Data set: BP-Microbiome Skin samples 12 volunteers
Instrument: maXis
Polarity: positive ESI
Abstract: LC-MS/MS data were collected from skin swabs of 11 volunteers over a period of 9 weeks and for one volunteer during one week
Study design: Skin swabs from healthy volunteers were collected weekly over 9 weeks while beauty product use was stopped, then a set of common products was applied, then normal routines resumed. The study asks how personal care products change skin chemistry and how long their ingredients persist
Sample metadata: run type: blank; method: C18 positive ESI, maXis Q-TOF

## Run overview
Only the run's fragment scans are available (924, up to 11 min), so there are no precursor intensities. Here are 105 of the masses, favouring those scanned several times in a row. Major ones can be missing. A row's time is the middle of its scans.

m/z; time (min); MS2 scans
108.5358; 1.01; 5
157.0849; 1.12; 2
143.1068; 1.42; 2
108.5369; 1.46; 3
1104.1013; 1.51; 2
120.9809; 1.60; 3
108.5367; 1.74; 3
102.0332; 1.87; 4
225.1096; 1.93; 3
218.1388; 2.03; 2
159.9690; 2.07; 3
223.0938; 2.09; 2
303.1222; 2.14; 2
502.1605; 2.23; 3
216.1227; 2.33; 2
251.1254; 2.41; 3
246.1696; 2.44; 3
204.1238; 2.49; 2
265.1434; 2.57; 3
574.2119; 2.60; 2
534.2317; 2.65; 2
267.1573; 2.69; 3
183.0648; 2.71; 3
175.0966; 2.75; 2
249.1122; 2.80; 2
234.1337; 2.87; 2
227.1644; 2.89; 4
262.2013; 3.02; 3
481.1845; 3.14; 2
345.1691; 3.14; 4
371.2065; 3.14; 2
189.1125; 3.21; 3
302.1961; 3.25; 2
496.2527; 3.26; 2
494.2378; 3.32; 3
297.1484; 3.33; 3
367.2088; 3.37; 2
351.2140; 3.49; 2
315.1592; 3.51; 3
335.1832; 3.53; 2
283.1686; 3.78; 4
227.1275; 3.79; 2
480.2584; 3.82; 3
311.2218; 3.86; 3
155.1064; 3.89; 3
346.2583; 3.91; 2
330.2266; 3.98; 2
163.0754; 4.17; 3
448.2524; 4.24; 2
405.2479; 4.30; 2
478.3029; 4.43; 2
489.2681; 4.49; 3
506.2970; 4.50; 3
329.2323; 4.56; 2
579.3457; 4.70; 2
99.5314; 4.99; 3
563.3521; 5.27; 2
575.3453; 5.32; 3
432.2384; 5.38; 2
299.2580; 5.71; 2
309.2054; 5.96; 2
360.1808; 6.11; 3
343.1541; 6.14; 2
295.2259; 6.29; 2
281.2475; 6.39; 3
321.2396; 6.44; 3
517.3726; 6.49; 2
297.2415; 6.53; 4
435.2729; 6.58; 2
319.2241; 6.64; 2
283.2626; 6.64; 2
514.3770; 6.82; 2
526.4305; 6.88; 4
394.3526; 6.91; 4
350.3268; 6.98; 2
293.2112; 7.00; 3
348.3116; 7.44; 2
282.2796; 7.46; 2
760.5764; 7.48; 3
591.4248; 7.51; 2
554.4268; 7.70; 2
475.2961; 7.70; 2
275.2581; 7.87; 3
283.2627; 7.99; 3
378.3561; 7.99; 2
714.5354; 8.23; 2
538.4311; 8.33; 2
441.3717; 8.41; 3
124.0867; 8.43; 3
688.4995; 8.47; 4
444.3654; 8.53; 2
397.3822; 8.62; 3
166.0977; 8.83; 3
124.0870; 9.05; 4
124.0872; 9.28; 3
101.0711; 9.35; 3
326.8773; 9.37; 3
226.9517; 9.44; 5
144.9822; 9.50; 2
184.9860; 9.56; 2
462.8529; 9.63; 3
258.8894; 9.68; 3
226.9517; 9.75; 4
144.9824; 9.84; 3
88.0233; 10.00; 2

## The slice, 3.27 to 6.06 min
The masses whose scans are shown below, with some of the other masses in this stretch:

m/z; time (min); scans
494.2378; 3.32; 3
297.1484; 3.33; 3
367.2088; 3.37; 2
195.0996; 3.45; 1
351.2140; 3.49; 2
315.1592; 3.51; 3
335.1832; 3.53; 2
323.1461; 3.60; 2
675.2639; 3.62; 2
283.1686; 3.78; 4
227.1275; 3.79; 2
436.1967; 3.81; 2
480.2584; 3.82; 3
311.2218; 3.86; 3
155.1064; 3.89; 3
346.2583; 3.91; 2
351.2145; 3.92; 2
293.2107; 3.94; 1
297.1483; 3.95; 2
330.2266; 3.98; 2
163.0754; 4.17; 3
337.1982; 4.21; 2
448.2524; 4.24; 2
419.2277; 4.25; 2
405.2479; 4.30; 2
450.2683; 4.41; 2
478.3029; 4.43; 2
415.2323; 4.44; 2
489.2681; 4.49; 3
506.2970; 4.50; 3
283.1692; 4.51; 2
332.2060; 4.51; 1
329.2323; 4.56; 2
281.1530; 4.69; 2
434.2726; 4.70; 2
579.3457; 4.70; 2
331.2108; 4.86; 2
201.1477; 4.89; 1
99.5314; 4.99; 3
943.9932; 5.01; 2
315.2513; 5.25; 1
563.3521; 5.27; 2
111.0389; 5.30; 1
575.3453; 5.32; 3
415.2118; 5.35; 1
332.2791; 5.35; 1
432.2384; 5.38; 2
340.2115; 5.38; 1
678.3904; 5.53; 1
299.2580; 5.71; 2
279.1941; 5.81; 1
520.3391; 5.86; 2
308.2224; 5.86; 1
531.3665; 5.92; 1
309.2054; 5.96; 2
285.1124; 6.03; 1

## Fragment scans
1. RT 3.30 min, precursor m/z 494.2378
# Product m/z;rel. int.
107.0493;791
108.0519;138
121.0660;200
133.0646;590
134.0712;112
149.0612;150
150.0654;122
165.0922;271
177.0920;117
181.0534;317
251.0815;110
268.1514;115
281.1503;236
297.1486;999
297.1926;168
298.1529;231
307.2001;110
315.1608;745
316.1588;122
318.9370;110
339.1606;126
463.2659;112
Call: Composition C25H36NO9+; not identified further. Estimated probability 0.94.
Fragment ions:
  107.0493 C7H7O+
  121.0660 C8H9O+
  133.0646 C9H9O+
  165.0922 C10H13O2+
  177.0920 C11H13O2+
  297.1486 C19H21O3+ (loss of C6H15NO6)
  315.1608 C19H23O4+ (loss of C6H13NO5)
  316.1588 C11H26NO9+ (loss of C14H10)

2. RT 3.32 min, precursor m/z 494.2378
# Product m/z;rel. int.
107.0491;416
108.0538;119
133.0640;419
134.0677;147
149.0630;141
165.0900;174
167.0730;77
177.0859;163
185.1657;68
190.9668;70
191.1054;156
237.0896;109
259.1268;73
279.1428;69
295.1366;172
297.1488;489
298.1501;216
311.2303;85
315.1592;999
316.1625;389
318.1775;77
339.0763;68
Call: Composition C25H36NO9+; not identified further. Estimated probability 0.94. Likely class: Diarylheptanoids.
Fragment ions:
  107.0491 C7H7O+
  133.0640 C9H9O+
  165.0900 C10H13O2+
  191.1054 C12H15O2+
  237.0896 C16H13O2+
  279.1428 C12H23O7+
  295.1366 C12H23O8+ (loss of C13H13NO)
  297.1488 C19H21O3+ (loss of C6H15NO6)
  315.1592 C19H23O4+ (loss of C6H13NO5)

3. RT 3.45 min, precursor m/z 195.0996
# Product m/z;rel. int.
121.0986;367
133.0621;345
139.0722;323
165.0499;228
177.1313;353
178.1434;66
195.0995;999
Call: Ion formula probably C9H16NaO3+. This ion alone may not settle the call. Estimated probability 0.72.
Fragment ions:
  133.0621 C7H10NaO+ (loss of C2H6O2)
  139.0722 C6H12NaO2+ (loss of C3H4O)
  195.0995 C9H16NaO3+ (precursor)

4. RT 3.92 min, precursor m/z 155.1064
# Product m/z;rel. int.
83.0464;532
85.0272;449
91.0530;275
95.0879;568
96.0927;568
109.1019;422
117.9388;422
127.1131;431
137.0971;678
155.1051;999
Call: Likely formula C9H14O2 ([M+H]+, ion C9H15O2+). Estimated probability 0.95.
Fragment ions:
  85.0272 C4H5O2+ (loss of C5H10)
  91.0530 C7H7+
  109.1019 C8H13+ (loss of CH2O2)
  127.1131 C8H15O+ (loss of CO)
  137.0971 C9H13O+ (loss of H2O)
  155.1051 C9H15O2+ (precursor)
Ranked candidates for C9H14O2 [M+H]+:
  0.25 CC1=C(O)C(=O)CC(C)(C)C1
  0.05 Levodione, CC1CC(=O)CC(C)(C)C1=O
  0.04 3,5,5-Trimethyl-1,2-cyclohexanedione, CC1CC(C)(C)CC(=O)C1=O
  0.66 other

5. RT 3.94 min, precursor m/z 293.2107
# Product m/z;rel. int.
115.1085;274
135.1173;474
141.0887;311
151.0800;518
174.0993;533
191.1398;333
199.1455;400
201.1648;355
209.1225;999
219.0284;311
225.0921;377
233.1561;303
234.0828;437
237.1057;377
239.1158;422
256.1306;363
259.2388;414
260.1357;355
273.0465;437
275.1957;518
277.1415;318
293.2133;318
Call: Ion formula probably C18H29O3+. This ion alone may not settle the call. Some main peaks are unassigned, so the spectrum may be mixed.

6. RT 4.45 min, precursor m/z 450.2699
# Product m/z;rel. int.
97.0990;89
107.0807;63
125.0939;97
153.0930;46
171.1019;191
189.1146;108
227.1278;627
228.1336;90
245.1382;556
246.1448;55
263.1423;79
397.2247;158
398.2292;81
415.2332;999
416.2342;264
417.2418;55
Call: Ion formula probably C21H40NO9+.
Fragment ions:
  171.1019 C9H15O3+
  227.1278 C12H19O4+
  245.1382 C12H21O5+
  397.2247 C21H33O7+ (loss of 2 H2O + NH3)
  415.2332 C21H35O8+ (loss of H2O + NH3)

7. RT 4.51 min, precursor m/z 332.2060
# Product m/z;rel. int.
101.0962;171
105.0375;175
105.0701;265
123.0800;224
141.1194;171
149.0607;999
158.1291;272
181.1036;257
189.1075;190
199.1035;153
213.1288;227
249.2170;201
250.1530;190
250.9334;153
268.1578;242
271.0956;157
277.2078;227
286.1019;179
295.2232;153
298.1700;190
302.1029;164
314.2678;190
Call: Low-mass fragments fit 105.0701 C8H9+.

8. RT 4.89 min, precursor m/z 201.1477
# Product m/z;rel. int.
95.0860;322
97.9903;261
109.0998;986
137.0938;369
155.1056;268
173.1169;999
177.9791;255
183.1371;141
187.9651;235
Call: Ion formula probably C11H21O3+. Estimated probability 0.81.
Fragment ions:
  95.0860 C7H11+ (loss of C4H10O3)
  109.0998 C8H13+ (loss of C3H8O3)
  155.1056 C9H15O2+ (loss of C2H6O)
  173.1169 C9H17O3+ (loss of C2H4)
  183.1371 C11H19O2+ (loss of H2O)

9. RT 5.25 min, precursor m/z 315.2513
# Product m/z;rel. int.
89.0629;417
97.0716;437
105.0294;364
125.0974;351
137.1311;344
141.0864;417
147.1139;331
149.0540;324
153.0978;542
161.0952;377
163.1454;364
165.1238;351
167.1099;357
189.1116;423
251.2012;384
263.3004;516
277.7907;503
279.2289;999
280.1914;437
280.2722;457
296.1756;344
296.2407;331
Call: Ion formula probably C18H35O4+. A better scan would help confirm this. Some main peaks are unassigned, so the spectrum may be mixed.

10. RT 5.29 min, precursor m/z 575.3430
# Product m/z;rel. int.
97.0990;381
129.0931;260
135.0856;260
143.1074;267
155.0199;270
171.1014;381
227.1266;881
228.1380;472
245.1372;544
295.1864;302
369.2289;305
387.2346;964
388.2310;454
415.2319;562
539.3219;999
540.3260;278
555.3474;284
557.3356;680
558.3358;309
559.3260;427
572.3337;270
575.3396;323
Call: Likely formula C29H50O11 ([M+H]+, ion C29H51O11+). Estimated probability 0.89. Likely class: Glycerolipids. A better scan would help confirm this.
Fragment ions:
  143.1074 C8H15O2+
  171.1014 C9H15O3+
  227.1266 C12H19O4+
  245.1372 C12H21O5+
  369.2289 C20H33O6+
  387.2346 C20H35O7+ (loss of C9H16O4)
  415.2319 C21H35O8+ (loss of C8H16O3)
  539.3219 C29H47O9+ (loss of 2 H2O)
  557.3356 C29H49O10+ (loss of H2O)
  575.3396 C29H51O11+ (precursor)

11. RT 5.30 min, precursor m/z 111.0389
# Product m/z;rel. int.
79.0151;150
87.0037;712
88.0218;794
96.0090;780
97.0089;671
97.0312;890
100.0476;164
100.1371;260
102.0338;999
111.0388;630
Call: Unassigned.

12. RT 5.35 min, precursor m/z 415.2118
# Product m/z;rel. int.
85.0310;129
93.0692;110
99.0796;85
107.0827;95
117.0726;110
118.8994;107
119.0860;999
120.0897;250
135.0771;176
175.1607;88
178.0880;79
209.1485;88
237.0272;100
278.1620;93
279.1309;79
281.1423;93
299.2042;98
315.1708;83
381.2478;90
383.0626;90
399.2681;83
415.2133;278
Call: Composition C24H31O6+; not identified further. Estimated probability 0.92.
Fragment ions:
  93.0692 C7H9+
  99.0796 C6H11O+
  119.0860 C9H11+
  415.2133 C24H31O6+ (precursor)

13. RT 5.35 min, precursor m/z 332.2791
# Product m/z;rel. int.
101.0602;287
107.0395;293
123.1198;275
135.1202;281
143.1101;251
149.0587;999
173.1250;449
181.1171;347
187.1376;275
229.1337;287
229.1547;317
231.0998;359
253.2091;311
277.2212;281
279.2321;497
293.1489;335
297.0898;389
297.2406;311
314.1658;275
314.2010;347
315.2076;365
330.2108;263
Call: Ion formula probably C18H38NO4+. A better scan would help confirm this. Some main peaks are unassigned, so the spectrum may be mixed.

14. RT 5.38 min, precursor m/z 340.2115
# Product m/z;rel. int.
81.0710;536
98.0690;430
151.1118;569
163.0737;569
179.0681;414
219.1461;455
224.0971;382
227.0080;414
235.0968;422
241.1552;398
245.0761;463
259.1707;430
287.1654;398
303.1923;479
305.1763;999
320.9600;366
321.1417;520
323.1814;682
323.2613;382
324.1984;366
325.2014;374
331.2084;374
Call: Ion formula probably C18H30NO5+. Some main peaks are unassigned, so the spectrum may be mixed.

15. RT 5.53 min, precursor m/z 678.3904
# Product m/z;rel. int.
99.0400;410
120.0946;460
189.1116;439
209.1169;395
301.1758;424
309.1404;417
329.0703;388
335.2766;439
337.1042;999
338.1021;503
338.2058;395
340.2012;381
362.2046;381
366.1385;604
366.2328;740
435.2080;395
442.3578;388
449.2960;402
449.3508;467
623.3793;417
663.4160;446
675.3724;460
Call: Best formula C40H48FN7O2 as [M+H]+; not identified further.
Fragment ions:
  189.1116 C10H13N4+
  335.2766 C22H36FO+
  337.1042 C24H14FO+
  338.2058 C18H24N7+
  340.2012 C20H26N3O2+
  362.2046 C23H25FN3+
  623.3793 C39H48FN4O2+ (loss of CHN3)

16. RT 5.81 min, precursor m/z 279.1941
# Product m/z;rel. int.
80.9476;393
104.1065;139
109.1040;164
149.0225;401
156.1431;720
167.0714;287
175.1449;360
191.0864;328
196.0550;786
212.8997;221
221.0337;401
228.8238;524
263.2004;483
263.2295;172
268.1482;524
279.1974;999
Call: Ion formula probably C20H24N+. The selected precursor is its M+1 isotope peak.

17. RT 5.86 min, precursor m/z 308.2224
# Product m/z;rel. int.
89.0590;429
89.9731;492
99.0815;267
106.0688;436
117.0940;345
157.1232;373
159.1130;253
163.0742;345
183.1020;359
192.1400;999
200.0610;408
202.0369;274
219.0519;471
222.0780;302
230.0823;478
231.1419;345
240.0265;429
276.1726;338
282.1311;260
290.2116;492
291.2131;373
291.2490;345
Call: Ion formula probably C18H30NO3+. Some main peaks are unassigned, so the spectrum may be mixed.

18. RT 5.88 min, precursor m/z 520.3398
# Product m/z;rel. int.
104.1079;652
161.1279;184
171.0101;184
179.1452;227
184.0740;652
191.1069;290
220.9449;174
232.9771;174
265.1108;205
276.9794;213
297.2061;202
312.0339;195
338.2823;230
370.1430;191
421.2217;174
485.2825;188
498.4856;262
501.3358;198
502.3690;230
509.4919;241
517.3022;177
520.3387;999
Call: Lipid: LPC 18:2 (C26H50NO7P, [M+H]+).
Fragment ions:
  104.1079 C5H14NO+
  191.1069 C12H15O2+
  297.2061 C17H29O4+
  520.3387 C26H51NO7P+ (precursor)

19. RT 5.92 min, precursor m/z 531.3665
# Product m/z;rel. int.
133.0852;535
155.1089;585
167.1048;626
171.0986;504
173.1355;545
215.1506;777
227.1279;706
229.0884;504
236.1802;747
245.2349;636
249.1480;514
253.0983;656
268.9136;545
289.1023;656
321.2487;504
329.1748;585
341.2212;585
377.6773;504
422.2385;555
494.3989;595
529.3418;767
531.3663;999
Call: Ion formula probably C30H52NaO6+. The call may need more than this one scan. Some main peaks are unassigned, so the spectrum may be mixed.

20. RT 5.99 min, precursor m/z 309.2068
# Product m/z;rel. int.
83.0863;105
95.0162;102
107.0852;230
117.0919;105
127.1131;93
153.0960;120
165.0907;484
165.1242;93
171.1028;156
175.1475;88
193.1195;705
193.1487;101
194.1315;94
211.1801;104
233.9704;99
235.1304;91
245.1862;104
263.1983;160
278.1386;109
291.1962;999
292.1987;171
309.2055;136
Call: Composition C18H29O4+; not identified further. Estimated probability 0.95.
Fragment ions:
  83.0863 C6H11+
  107.0852 C8H11+
  117.0919 C6H13O2+ (loss of C12H16O2)
  165.0907 C10H13O2+ (loss of C8H16O2)
  171.1028 C9H15O3+ (loss of C9H14O)
  175.1475 C13H19+ (loss of C5H10O4)
  263.1983 C17H27O2+ (loss of CH2O2)
  291.1962 C18H27O3+ (loss of H2O)
  309.2055 C18H29O4+ (precursor)

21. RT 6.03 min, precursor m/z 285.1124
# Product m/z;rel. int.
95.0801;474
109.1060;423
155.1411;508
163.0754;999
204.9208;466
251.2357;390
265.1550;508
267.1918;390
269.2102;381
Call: Ion formula probably C17H17O4+. This ion alone may not settle the call. Some main peaks are unassigned, so the spectrum may be mixed.

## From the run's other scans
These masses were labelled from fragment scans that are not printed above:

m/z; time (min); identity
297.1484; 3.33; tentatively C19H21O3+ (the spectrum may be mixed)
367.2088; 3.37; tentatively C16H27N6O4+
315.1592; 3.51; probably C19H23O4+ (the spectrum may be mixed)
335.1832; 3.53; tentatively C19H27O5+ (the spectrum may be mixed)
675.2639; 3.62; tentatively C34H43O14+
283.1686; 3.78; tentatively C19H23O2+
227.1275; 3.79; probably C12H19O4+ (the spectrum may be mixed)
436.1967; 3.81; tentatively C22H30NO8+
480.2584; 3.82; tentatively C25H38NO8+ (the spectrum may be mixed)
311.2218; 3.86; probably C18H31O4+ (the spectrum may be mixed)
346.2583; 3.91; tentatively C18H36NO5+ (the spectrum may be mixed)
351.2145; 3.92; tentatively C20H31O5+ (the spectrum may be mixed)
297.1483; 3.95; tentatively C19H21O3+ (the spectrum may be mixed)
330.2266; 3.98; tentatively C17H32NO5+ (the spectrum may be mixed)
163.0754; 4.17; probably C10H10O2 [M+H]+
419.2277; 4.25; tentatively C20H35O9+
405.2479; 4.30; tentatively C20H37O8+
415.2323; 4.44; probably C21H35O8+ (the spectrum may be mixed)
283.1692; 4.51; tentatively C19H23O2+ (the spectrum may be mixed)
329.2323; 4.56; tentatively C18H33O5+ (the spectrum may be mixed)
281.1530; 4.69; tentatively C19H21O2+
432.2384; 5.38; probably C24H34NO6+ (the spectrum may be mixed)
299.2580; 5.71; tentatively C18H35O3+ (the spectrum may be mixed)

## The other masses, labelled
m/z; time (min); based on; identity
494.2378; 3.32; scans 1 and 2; C25H36NO9+
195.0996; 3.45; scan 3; tentatively C9H16NaO3+
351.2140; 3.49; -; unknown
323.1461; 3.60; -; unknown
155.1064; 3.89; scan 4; probably C9H14O2 [M+H]+
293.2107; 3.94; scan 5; tentatively C18H29O3+ (the spectrum may be mixed)
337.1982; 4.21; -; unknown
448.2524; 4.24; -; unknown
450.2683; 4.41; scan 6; tentatively C21H40NO9+
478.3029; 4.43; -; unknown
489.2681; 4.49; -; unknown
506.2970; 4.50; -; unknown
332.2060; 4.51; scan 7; unknown
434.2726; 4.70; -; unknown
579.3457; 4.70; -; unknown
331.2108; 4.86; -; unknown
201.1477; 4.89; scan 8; tentatively C11H21O3+
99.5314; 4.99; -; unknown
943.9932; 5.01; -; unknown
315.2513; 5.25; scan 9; tentatively C18H35O4+ (the spectrum may be mixed)
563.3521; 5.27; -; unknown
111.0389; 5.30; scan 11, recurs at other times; unknown (perhaps background, or a peak's tail)
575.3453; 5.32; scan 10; probably C29H50O11 [M+H]+
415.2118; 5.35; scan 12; C24H31O6+
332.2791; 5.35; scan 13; tentatively C18H38NO4+ (the spectrum may be mixed)
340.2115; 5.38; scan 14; tentatively C18H30NO5+ (the spectrum may be mixed)
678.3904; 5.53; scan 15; probably C40H48FN7O2 [M+H]+
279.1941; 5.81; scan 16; perhaps an isotope peak of C20H24N+
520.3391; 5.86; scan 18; LPC 18:2, C26H50NO7P [M+H]+
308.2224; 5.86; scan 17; tentatively C18H30NO3+ (the spectrum may be mixed)
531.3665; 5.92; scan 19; tentatively C30H52NaO6+ (the spectrum may be mixed)
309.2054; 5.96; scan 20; C18H29O4+
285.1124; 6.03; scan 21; tentatively C17H17O4+ (the spectrum may be mixed)